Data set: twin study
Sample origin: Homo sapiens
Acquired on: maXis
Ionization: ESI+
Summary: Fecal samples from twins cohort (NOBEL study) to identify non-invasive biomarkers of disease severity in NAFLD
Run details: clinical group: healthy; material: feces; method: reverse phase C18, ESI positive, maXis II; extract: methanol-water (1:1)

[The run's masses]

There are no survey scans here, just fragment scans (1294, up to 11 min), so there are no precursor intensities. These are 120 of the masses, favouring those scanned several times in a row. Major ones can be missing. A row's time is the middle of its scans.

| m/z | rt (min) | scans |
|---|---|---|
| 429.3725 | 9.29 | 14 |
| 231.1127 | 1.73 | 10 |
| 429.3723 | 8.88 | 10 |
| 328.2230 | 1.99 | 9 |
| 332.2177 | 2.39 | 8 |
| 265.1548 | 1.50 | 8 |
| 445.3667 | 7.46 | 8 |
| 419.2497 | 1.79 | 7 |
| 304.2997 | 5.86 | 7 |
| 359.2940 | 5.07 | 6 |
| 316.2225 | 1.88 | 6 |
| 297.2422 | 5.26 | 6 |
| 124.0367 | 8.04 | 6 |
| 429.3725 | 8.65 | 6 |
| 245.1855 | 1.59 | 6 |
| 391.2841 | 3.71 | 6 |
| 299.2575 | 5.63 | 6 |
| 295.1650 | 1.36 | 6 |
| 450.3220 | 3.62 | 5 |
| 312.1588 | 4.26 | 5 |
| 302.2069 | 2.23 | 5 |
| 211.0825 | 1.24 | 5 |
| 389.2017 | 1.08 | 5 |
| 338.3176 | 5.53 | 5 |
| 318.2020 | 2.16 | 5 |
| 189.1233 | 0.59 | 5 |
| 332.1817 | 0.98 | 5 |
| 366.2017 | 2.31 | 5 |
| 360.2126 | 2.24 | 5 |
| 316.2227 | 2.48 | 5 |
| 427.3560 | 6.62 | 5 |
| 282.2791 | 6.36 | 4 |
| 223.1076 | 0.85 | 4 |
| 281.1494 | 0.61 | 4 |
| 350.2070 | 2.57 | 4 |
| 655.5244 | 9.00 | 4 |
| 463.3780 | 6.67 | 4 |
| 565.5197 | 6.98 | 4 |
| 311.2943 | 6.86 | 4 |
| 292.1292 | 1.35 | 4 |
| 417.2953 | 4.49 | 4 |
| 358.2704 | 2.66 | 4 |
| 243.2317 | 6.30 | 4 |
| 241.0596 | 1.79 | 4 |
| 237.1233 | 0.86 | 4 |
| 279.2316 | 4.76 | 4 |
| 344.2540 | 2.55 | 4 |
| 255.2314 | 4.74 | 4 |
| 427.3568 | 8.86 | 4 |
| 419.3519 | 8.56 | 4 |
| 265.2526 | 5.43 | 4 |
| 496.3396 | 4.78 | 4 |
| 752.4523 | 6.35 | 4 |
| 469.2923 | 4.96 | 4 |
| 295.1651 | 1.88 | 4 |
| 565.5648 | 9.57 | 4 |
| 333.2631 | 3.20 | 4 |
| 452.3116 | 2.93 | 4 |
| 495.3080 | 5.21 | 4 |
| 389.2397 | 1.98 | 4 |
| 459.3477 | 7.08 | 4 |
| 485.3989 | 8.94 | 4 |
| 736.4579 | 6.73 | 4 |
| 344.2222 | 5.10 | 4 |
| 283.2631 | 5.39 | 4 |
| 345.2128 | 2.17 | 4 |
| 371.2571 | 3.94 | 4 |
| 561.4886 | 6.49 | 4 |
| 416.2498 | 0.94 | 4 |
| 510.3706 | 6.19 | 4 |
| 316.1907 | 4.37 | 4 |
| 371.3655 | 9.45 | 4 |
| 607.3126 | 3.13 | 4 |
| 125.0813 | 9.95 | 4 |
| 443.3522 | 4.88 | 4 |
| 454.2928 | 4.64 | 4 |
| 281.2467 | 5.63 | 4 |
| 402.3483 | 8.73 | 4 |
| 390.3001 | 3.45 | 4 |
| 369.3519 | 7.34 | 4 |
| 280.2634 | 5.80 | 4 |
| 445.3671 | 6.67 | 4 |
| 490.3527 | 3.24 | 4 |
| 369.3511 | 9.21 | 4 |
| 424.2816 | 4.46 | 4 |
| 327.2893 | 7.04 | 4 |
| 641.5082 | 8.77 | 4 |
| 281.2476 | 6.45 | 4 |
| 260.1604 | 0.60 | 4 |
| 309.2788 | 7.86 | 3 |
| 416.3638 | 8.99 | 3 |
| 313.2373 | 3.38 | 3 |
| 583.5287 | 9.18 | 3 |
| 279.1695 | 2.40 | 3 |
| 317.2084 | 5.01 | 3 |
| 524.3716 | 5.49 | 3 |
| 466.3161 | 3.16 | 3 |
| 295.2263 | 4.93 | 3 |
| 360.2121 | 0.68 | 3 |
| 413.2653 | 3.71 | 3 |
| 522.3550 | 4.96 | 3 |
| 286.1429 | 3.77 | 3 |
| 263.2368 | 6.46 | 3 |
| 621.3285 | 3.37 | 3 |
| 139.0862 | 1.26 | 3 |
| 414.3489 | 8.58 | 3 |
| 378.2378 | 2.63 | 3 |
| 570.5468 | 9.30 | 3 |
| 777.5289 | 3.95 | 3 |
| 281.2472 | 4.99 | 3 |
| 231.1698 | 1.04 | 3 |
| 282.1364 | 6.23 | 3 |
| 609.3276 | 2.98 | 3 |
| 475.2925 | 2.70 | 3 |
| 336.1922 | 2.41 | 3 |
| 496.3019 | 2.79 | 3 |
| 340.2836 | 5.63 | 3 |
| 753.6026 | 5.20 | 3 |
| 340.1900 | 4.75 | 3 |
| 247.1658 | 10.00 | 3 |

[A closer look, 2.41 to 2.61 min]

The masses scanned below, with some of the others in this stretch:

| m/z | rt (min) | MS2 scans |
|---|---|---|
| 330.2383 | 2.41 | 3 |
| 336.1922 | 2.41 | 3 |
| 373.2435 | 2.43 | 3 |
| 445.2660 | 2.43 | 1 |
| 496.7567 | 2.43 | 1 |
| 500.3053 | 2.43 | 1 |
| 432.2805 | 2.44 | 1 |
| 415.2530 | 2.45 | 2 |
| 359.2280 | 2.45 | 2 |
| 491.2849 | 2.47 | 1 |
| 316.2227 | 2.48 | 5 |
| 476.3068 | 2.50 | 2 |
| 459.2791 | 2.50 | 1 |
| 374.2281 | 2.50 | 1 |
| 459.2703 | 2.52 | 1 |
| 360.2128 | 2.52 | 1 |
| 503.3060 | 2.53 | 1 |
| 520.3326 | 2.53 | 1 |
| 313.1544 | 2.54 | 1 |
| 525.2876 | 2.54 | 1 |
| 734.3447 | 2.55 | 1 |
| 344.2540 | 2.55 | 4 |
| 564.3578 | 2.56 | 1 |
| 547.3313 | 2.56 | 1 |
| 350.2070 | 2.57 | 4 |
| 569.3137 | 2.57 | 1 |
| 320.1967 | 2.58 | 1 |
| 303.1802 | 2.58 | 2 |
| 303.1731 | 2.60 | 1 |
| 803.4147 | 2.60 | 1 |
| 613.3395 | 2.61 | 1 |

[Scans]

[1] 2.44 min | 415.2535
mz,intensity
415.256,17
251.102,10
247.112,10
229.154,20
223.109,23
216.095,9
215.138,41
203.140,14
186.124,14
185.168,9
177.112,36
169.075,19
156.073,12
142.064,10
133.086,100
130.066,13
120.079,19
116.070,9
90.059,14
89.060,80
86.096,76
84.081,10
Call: Small ions: 142.064 C10H8N+, 133.086 C6H13O3+, 116.070 C5H10NO2+, 86.096 C5H12N+. Commonly read as 133.086 (polyethylene glycol unit), 86.096 (leucine or isoleucine immonium), though other structures fit. Formula: undetermined. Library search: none.

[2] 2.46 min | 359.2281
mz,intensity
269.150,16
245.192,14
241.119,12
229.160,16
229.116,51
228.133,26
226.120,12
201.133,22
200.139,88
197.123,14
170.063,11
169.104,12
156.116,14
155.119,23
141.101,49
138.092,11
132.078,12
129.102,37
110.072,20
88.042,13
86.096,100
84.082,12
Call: Best ion formula, uncertain: C16H31N4O5+. Estimated probability 0.53.
Fragment ions:
  m/z 86.096 C5H12N+
  m/z 129.102 C6H13N2O+
  m/z 141.101 C7H13N2O+
  m/z 197.123 C5H17N4O4+
  m/z 200.139 C9H18N3O2+
  m/z 201.133 C8H17N4O2+
  m/z 226.120 C13H14N4+•
  m/z 228.133 C10H18N3O3+
  m/z 241.119 C14H15N3O+•
  m/z 269.150 C13H21N2O4+ (C3H10N2O lost)
Structure candidates for C16H30N4O5 [M+H]+, most likely first:
  Leu-Asn-Leu, CC(C)CC(N)C(=O)NC(CC(N)=O)C(=O)NC(CC(C)C)C(=O)O: 14%
  Ile-Asn-Ile, CCC(C)C(N)C(=O)NC(CC(N)=O)C(=O)NC(C(=O)O)C(C)CC: 8%
  Leu-Asn-Ile, CCC(C)C(NC(=O)C(CC(N)=O)NC(=O)C(N)CC(C)C)C(=O)O: 7%
  Ile-Asn-Leu, CCC(C)C(N)C(=O)NC(CC(N)=O)C(=O)NC(CC(C)C)C(=O)O: 6%
  Asn-Leu-Leu, CC(C)CC(NC(=O)C(CC(C)C)NC(=O)C(N)CC(N)=O)C(=O)O: 5%
  other: 60%

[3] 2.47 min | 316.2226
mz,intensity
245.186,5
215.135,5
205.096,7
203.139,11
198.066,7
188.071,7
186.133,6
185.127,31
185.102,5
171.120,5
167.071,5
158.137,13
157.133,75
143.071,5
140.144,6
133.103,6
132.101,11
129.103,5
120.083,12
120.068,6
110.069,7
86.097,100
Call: C15H30N3O4+; most likely C15H29N3O4 as [M+H]+. No structure assigned. This scan alone may not settle the call. Estimated probability 0.72.
Fragment ions:
  m/z 86.097 C5H12N+
  m/z 129.103 C6H13N2O+
  m/z 132.101 C6H14NO2+
  m/z 157.133 C8H17N2O+
  m/z 185.127 C9H17N2O2+
  m/z 203.139 C9H19N2O3+
Structure candidates for C15H29N3O4 [M+H]+, most likely first:
  Ile-Ala-Ile, CCC(C)C(N)C(=O)NC(C)C(=O)NC(C(=O)O)C(C)CC: 8%
  Ala-Ile-Ile, CCC(C)C(NC(=O)C(NC(=O)C(C)N)C(C)CC)C(=O)O: 5%
  Ala-Leu-Leu, CC(C)CC(NC(=O)C(CC(C)C)NC(=O)C(C)N)C(=O)O: 5%
  Ala-Leu-Ile, CCC(C)C(NC(=O)C(CC(C)C)NC(=O)C(C)N)C(=O)O: 4%
  Leu-Ala-Leu, CC(C)CC(N)C(=O)NC(C)C(=O)NC(CC(C)C)C(=O)O: 4%
  other: 74%

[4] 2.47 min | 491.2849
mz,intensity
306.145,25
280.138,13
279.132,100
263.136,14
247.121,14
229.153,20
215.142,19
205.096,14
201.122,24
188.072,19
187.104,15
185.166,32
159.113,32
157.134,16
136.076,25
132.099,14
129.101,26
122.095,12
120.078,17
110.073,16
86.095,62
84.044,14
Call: Small ions: 159.113 C7H15N2O2+, 136.076 C8H10NO+, 84.044 C4H6NO+. Commonly read as 136.076 (tyrosine immonium), though other structures fit. Formula: undetermined. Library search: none.

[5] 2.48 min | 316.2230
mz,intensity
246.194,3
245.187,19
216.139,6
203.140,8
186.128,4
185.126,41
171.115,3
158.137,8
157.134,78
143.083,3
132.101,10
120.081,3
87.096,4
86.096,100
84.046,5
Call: C15H30N3O4+; most likely C15H29N3O4 as [M+H]+. No structure assigned. This scan alone may not settle the call. Estimated probability 0.72.
Fragment ions:
  m/z 86.096 C5H12N+
  m/z 132.101 C6H14NO2+
  m/z 245.187 C15H23N3+•
Structure candidates for C15H29N3O4 [M+H]+, most likely first:
  Ile-Ala-Ile, CCC(C)C(N)C(=O)NC(C)C(=O)NC(C(=O)O)C(C)CC: 8%
  Ala-Ile-Ile, CCC(C)C(NC(=O)C(NC(=O)C(C)N)C(C)CC)C(=O)O: 5%
  Ala-Leu-Leu, CC(C)CC(NC(=O)C(CC(C)C)NC(=O)C(C)N)C(=O)O: 5%
  Ala-Leu-Ile, CCC(C)C(NC(=O)C(CC(C)C)NC(=O)C(C)N)C(=O)O: 4%
  Leu-Ala-Leu, CC(C)CC(N)C(=O)NC(C)C(=O)NC(CC(C)C)C(=O)O: 4%
  other: 74%

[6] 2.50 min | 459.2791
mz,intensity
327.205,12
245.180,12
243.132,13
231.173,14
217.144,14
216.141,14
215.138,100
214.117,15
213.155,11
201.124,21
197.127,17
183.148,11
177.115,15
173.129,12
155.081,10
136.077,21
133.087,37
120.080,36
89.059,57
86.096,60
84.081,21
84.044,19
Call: Small ions: 155.081 C7H11N2O2+, 120.080 C8H10N+, 89.059 C4H9O2+, 86.096 C5H12N+, 84.081 C5H10N+, 84.044 C4H6NO+. Commonly read as 120.080 (phenylalanine immonium), 89.059 (polyethylene glycol unit), 86.096 (leucine or isoleucine immonium), though other structures fit. Formula: undetermined. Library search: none.

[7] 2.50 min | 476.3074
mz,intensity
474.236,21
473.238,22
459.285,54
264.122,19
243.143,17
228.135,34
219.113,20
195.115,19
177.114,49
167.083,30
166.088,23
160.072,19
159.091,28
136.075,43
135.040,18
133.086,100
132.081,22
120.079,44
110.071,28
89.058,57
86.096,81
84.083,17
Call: Best ion formula, uncertain: C20H46NO11+. This scan alone may not settle the call.

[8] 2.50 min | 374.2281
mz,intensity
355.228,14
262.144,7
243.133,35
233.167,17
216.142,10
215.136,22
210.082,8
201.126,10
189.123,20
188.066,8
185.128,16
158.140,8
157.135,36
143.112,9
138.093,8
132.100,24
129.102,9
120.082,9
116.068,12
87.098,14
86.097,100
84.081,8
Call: Best ion formula, uncertain: C17H32N3O6+. Estimated probability 0.86.
Fragment ions:
  m/z 84.081 C5H10N+
  m/z 86.097 C5H12N+
  m/z 129.102 C6H13N2O+
  m/z 185.128 C9H17N2O2+
  m/z 188.066 C6H10N3O4+
  m/z 189.123 C8H17N2O3+
  m/z 201.126 C14H17O+
  m/z 243.133 C11H19N2O4+
Structure candidates for C17H31N3O6 [M+H]+, most likely first:
  Leu-Glu-Ile, CCC(C)C(NC(=O)C(CCC(=O)O)NC(=O)C(N)CC(C)C)C(=O)O: 14%
  Leu-Glu-Leu, CC(C)CC(N)C(=O)NC(CCC(=O)O)C(=O)NC(CC(C)C)C(=O)O: 12%
  Glu-Ile-Leu, CCC(C)C(NC(=O)C(N)CCC(=O)O)C(=O)NC(CC(C)C)C(=O)O: 10%
  Ile-Glu-Ile, CCC(C)C(N)C(=O)NC(CCC(=O)O)C(=O)NC(C(=O)O)C(C)CC: 8%
  other: 56%

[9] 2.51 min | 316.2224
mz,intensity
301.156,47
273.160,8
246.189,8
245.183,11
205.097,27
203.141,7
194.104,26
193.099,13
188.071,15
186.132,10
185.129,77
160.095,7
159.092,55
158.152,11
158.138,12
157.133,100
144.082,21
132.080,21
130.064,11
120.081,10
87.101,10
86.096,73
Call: C15H30N3O4+; most likely C15H29N3O4 as [M+H]+. No structure assigned. This scan alone may not settle the call. Estimated probability 0.72.
Fragment ions:
  m/z 86.096 C5H12N+
  m/z 120.081 C8H10N+
  m/z 130.064 C9H8N+
  m/z 132.080 C9H10N+
  m/z 157.133 C8H17N2O+
  m/z 158.152 C9H20NO+
  m/z 159.092 C10H11N2+
  m/z 185.129 C9H17N2O2+
Structure candidates for C15H29N3O4 [M+H]+, most likely first:
  Ile-Ala-Ile, CCC(C)C(N)C(=O)NC(C)C(=O)NC(C(=O)O)C(C)CC: 8%
  Ala-Ile-Ile, CCC(C)C(NC(=O)C(NC(=O)C(C)N)C(C)CC)C(=O)O: 5%
  Ala-Leu-Leu, CC(C)CC(NC(=O)C(CC(C)C)NC(=O)C(C)N)C(=O)O: 5%
  Ala-Leu-Ile, CCC(C)C(NC(=O)C(CC(C)C)NC(=O)C(C)N)C(=O)O: 4%
  Leu-Ala-Leu, CC(C)CC(N)C(=O)NC(C)C(=O)NC(CC(C)C)C(=O)O: 4%
  other: 74%

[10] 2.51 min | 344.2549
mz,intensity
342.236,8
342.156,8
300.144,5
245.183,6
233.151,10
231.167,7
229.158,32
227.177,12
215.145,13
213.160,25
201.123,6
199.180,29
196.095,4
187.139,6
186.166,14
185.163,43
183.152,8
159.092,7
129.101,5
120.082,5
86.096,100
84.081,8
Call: Best ion formula, uncertain: C17H34N3O4+. This scan alone may not settle the call. Estimated probability 0.88.
Fragment ions:
  m/z 84.081 C5H10N+
  m/z 86.096 C5H12N+
  m/z 159.092 C10H11N2+
  m/z 185.163 C10H21N2O+
  m/z 199.180 C11H23N2O+
  m/z 201.123 C9H17N2O3+
  m/z 229.158 C16H21O+
Structure candidates for C17H33N3O4 [M+H]+, most likely first:
  Val-Ile-Ile, CCC(C)C(NC(=O)C(NC(=O)C(N)C(C)C)C(C)CC)C(=O)O: 6%
  Leu-Val-Ile, CCC(C)C(NC(=O)C(NC(=O)C(N)CC(C)C)C(C)C)C(=O)O: 6%
  Ile-Val-Ile, CCC(C)C(N)C(=O)NC(C(=O)NC(C(=O)O)C(C)CC)C(C)C: 4%
  Val-Ile-Leu, CCC(C)C(NC(=O)C(N)C(C)C)C(=O)NC(CC(C)C)C(=O)O: 4%
  Ile-Val-Leu, CCC(C)C(N)C(=O)NC(C(=O)NC(CC(C)C)C(=O)O)C(C)C: 3%
  other: 77%

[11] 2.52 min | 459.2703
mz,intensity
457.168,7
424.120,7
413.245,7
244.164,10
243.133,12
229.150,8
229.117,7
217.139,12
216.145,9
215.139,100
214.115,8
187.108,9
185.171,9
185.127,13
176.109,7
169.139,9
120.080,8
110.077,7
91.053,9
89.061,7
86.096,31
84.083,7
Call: Small ions: 120.080 C8H10N+, 91.053 C7H7+, 86.096 C5H12N+. Commonly read as 86.096 (leucine or isoleucine immonium), though other structures fit. Formula: undetermined. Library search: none.

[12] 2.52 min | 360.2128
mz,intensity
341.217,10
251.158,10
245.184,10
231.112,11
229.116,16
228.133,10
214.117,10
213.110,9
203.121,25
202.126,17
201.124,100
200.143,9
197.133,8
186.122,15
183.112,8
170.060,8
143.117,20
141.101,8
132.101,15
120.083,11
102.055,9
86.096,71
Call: Best ion formula, uncertain: C16H30N3O6+.

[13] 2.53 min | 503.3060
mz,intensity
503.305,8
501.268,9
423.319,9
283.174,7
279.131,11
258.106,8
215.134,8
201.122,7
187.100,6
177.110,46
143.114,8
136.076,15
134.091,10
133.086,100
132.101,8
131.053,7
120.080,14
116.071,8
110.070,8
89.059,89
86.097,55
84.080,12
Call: Small ions: 133.086 C6H13O3+, 120.080 C8H10N+, 89.059 C4H9O2+, 84.080 C5H10N+. Commonly read as 133.086 (polyethylene glycol unit), 89.059 (polyethylene glycol unit), though other structures fit. Formula: undetermined. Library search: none.

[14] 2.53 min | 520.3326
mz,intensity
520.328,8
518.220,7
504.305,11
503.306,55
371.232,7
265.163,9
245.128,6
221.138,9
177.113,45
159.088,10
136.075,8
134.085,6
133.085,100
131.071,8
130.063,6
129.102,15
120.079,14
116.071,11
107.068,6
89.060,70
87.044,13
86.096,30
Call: The ion is C22H50NO12+. Estimated probability 1.00. Class: Organooxygen compounds.
Fragment ions:
  m/z 87.044 C4H7O2+
  m/z 133.085 C6H13O3+
  m/z 221.138 C10H21O5+
  m/z 265.163 C12H25O6+
  m/z 503.306 C22H47O12+ (NH3 lost)
  m/z 520.328 precursor

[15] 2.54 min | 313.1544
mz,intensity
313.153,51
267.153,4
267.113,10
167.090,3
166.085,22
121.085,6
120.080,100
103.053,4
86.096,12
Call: [M+H]+ of C18H20N2O3; a weak lead is Phe-Phe, NC(Cc1ccccc1)C(=O)NC(Cc1ccccc1)C(=O)O or something close to it. Estimated probability 0.52. Class: Carboxylic acids and derivatives. This scan alone may not settle the call.
Fragment ions:
  m/z 86.096 C5H12N+
  m/z 120.080 C8H10N+
  m/z 166.085 C9H12NO2+
  m/z 267.113 C16H15N2O2+ (C2H6O lost)
  m/z 313.153 precursor

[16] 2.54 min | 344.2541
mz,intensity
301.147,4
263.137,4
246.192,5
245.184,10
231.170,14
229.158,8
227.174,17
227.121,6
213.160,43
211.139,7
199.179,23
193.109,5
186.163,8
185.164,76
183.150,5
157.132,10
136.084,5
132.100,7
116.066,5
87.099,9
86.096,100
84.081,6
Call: Best ion formula, uncertain: C17H34N3O4+. This scan alone may not settle the call. Estimated probability 0.87.
Fragment ions:
  m/z 84.081 C5H10N+
  m/z 86.096 C5H12N+
  m/z 157.132 C8H17N2O+
  m/z 185.164 C10H21N2O+
  m/z 227.174 C12H23N2O2+
  m/z 229.158 C16H21O+
  m/z 231.170 C11H23N2O3+
Structure candidates for C17H33N3O4 [M+H]+, most likely first:
  Val-Ile-Ile, CCC(C)C(NC(=O)C(NC(=O)C(N)C(C)C)C(C)CC)C(=O)O: 18%
  Ile-Val-Leu, CCC(C)C(N)C(=O)NC(C(=O)NC(CC(C)C)C(=O)O)C(C)C: 4%
  Leu-Val-Ile, CCC(C)C(NC(=O)C(NC(=O)C(N)CC(C)C)C(C)C)C(=O)O: 4%
  Val-Ile-Leu, CCC(C)C(NC(=O)C(N)C(C)C)C(=O)NC(CC(C)C)C(=O)O: 3%
  other: 71%

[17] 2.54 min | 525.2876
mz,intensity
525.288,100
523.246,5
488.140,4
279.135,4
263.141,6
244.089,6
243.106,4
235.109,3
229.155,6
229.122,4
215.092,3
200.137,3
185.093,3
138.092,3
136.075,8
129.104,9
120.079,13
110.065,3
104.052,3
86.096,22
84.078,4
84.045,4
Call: Small ions: 136.075 C8H10NO+, 86.096 C5H12N+. Commonly read as 136.075 (tyrosine immonium), 86.096 (leucine or isoleucine immonium), though other structures fit. Formula: undetermined. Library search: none.

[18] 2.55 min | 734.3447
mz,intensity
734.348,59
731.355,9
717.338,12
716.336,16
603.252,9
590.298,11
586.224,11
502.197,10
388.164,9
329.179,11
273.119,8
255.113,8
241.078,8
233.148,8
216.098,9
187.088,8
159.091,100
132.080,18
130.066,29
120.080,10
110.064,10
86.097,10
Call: Small ions: 159.091 C10H11N2+, 132.080 C9H10N+, 86.097 C5H12N+. Commonly read as 159.091 (tryptophan immonium), though other structures fit. Tentative formulas, best first: C35H47F3N7O7+ 0.50; C38H46F2N7O6+ 0.50. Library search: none.

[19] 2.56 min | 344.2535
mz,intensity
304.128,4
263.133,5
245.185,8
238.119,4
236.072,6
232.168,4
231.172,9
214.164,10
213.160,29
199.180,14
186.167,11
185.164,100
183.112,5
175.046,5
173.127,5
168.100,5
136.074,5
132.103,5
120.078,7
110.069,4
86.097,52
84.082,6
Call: C17H34N3O4+; most likely C17H33N3O4 as [M+H]+. No structure assigned. Estimated probability 0.92. Class: Polypeptides.
Fragment ions:
  m/z 86.097 C5H12N+
  m/z 183.112 C9H15N2O2+
  m/z 185.164 C10H21N2O+
  m/z 199.180 C11H23N2O+
  m/z 213.160 C11H21N2O2+
  m/z 245.185 C12H25N2O3+ (C5H9NO lost)

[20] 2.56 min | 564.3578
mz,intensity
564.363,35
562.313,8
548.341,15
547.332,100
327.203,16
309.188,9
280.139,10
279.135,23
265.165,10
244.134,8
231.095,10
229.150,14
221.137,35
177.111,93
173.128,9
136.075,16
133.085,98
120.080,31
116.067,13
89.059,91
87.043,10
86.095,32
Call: The ion is C24H54NO13+. Estimated probability 1.00. Class: Organooxygen compounds.
Fragment ions:
  m/z 87.043 C4H7O2+
  m/z 89.059 C4H9O2+
  m/z 133.085 C6H13O3+
  m/z 177.111 C8H17O4+
  m/z 221.137 C10H21O5+
  m/z 265.165 C12H25O6+
  m/z 547.332 C24H51O13+ (NH3 lost)
  m/z 564.363 precursor

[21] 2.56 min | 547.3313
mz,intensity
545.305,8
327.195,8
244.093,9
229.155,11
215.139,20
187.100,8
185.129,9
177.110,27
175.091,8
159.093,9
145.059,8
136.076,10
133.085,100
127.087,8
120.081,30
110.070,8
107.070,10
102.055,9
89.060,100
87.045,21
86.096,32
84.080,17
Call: Small ions: 120.081 C8H10N+, 107.070 C4H11O3+, 89.060 C4H9O2+, 86.096 C5H12N+, 84.080 C5H10N+. Commonly read as 120.081 (phenylalanine immonium), 89.060 (polyethylene glycol unit), 86.096 (leucine or isoleucine immonium), though other structures fit. Formula: undetermined. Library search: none.

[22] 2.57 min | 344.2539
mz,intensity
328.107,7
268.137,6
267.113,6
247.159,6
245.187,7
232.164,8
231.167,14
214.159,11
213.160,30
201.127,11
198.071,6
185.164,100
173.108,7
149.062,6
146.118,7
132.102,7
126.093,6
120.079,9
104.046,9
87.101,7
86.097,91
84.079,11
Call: C17H34N3O4+; most likely C17H33N3O4 as [M+H]+. No structure assigned. Estimated probability 0.74.
Fragment ions:
  m/z 86.097 C5H12N+
  m/z 120.079 C8H10N+
  m/z 132.102 C6H14NO2+
  m/z 146.118 C7H16NO2+
  m/z 185.164 C10H21N2O+
  m/z 201.127 C14H17O+
  m/z 213.160 C11H21N2O2+
  m/z 214.159 C15H20N+
Structure candidates for C17H33N3O4 [M+H]+, most likely first:
  Val-Ile-Ile, CCC(C)C(NC(=O)C(NC(=O)C(N)C(C)C)C(C)CC)C(=O)O: 21%
  Leu-Val-Ile, CCC(C)C(NC(=O)C(NC(=O)C(N)CC(C)C)C(C)C)C(=O)O: 7%
  Ile-Val-Ile, CCC(C)C(N)C(=O)NC(C(=O)NC(C(=O)O)C(C)CC)C(C)C: 7%
  Val-Ile-Leu, CCC(C)C(NC(=O)C(N)C(C)C)C(=O)NC(CC(C)C)C(=O)O: 5%
  Ile-Val-Leu, CCC(C)C(N)C(=O)NC(C(=O)NC(CC(C)C)C(=O)O)C(C)C: 5%
  other: 55%

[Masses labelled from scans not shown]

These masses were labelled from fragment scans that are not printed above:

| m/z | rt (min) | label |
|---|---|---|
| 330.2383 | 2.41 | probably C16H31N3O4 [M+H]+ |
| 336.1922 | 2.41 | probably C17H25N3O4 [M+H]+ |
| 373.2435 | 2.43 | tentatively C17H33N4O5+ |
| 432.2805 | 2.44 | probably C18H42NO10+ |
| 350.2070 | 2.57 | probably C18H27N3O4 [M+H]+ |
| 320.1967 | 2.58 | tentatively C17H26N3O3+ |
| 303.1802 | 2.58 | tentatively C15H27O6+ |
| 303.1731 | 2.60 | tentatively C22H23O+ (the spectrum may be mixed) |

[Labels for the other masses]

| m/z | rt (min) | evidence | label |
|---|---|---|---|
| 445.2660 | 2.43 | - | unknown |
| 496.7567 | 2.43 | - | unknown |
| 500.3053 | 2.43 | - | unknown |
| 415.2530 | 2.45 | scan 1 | unknown |
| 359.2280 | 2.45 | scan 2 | tentatively C16H31N4O5+ |
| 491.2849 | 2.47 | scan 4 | unknown |
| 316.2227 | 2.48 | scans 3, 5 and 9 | probably C15H29N3O4 [M+H]+ |
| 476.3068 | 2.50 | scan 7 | tentatively C20H46NO11+ |
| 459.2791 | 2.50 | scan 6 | unknown |
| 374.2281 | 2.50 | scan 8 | tentatively C17H32N3O6+ |
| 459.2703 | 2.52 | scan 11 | unknown |
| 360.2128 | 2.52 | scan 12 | tentatively C16H30N3O6+ |
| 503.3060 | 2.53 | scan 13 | unknown |
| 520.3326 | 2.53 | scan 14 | C22H50NO12+ |
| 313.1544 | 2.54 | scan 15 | tentatively Phe-Phe or an isomer, C18H20N2O3 [M+H]+ |
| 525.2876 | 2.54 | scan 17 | unknown |
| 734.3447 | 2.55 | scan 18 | unknown |
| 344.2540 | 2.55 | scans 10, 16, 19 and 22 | probably C17H33N3O4 [M+H]+ |
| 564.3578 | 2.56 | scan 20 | C24H54NO13+ |
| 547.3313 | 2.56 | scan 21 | unknown |
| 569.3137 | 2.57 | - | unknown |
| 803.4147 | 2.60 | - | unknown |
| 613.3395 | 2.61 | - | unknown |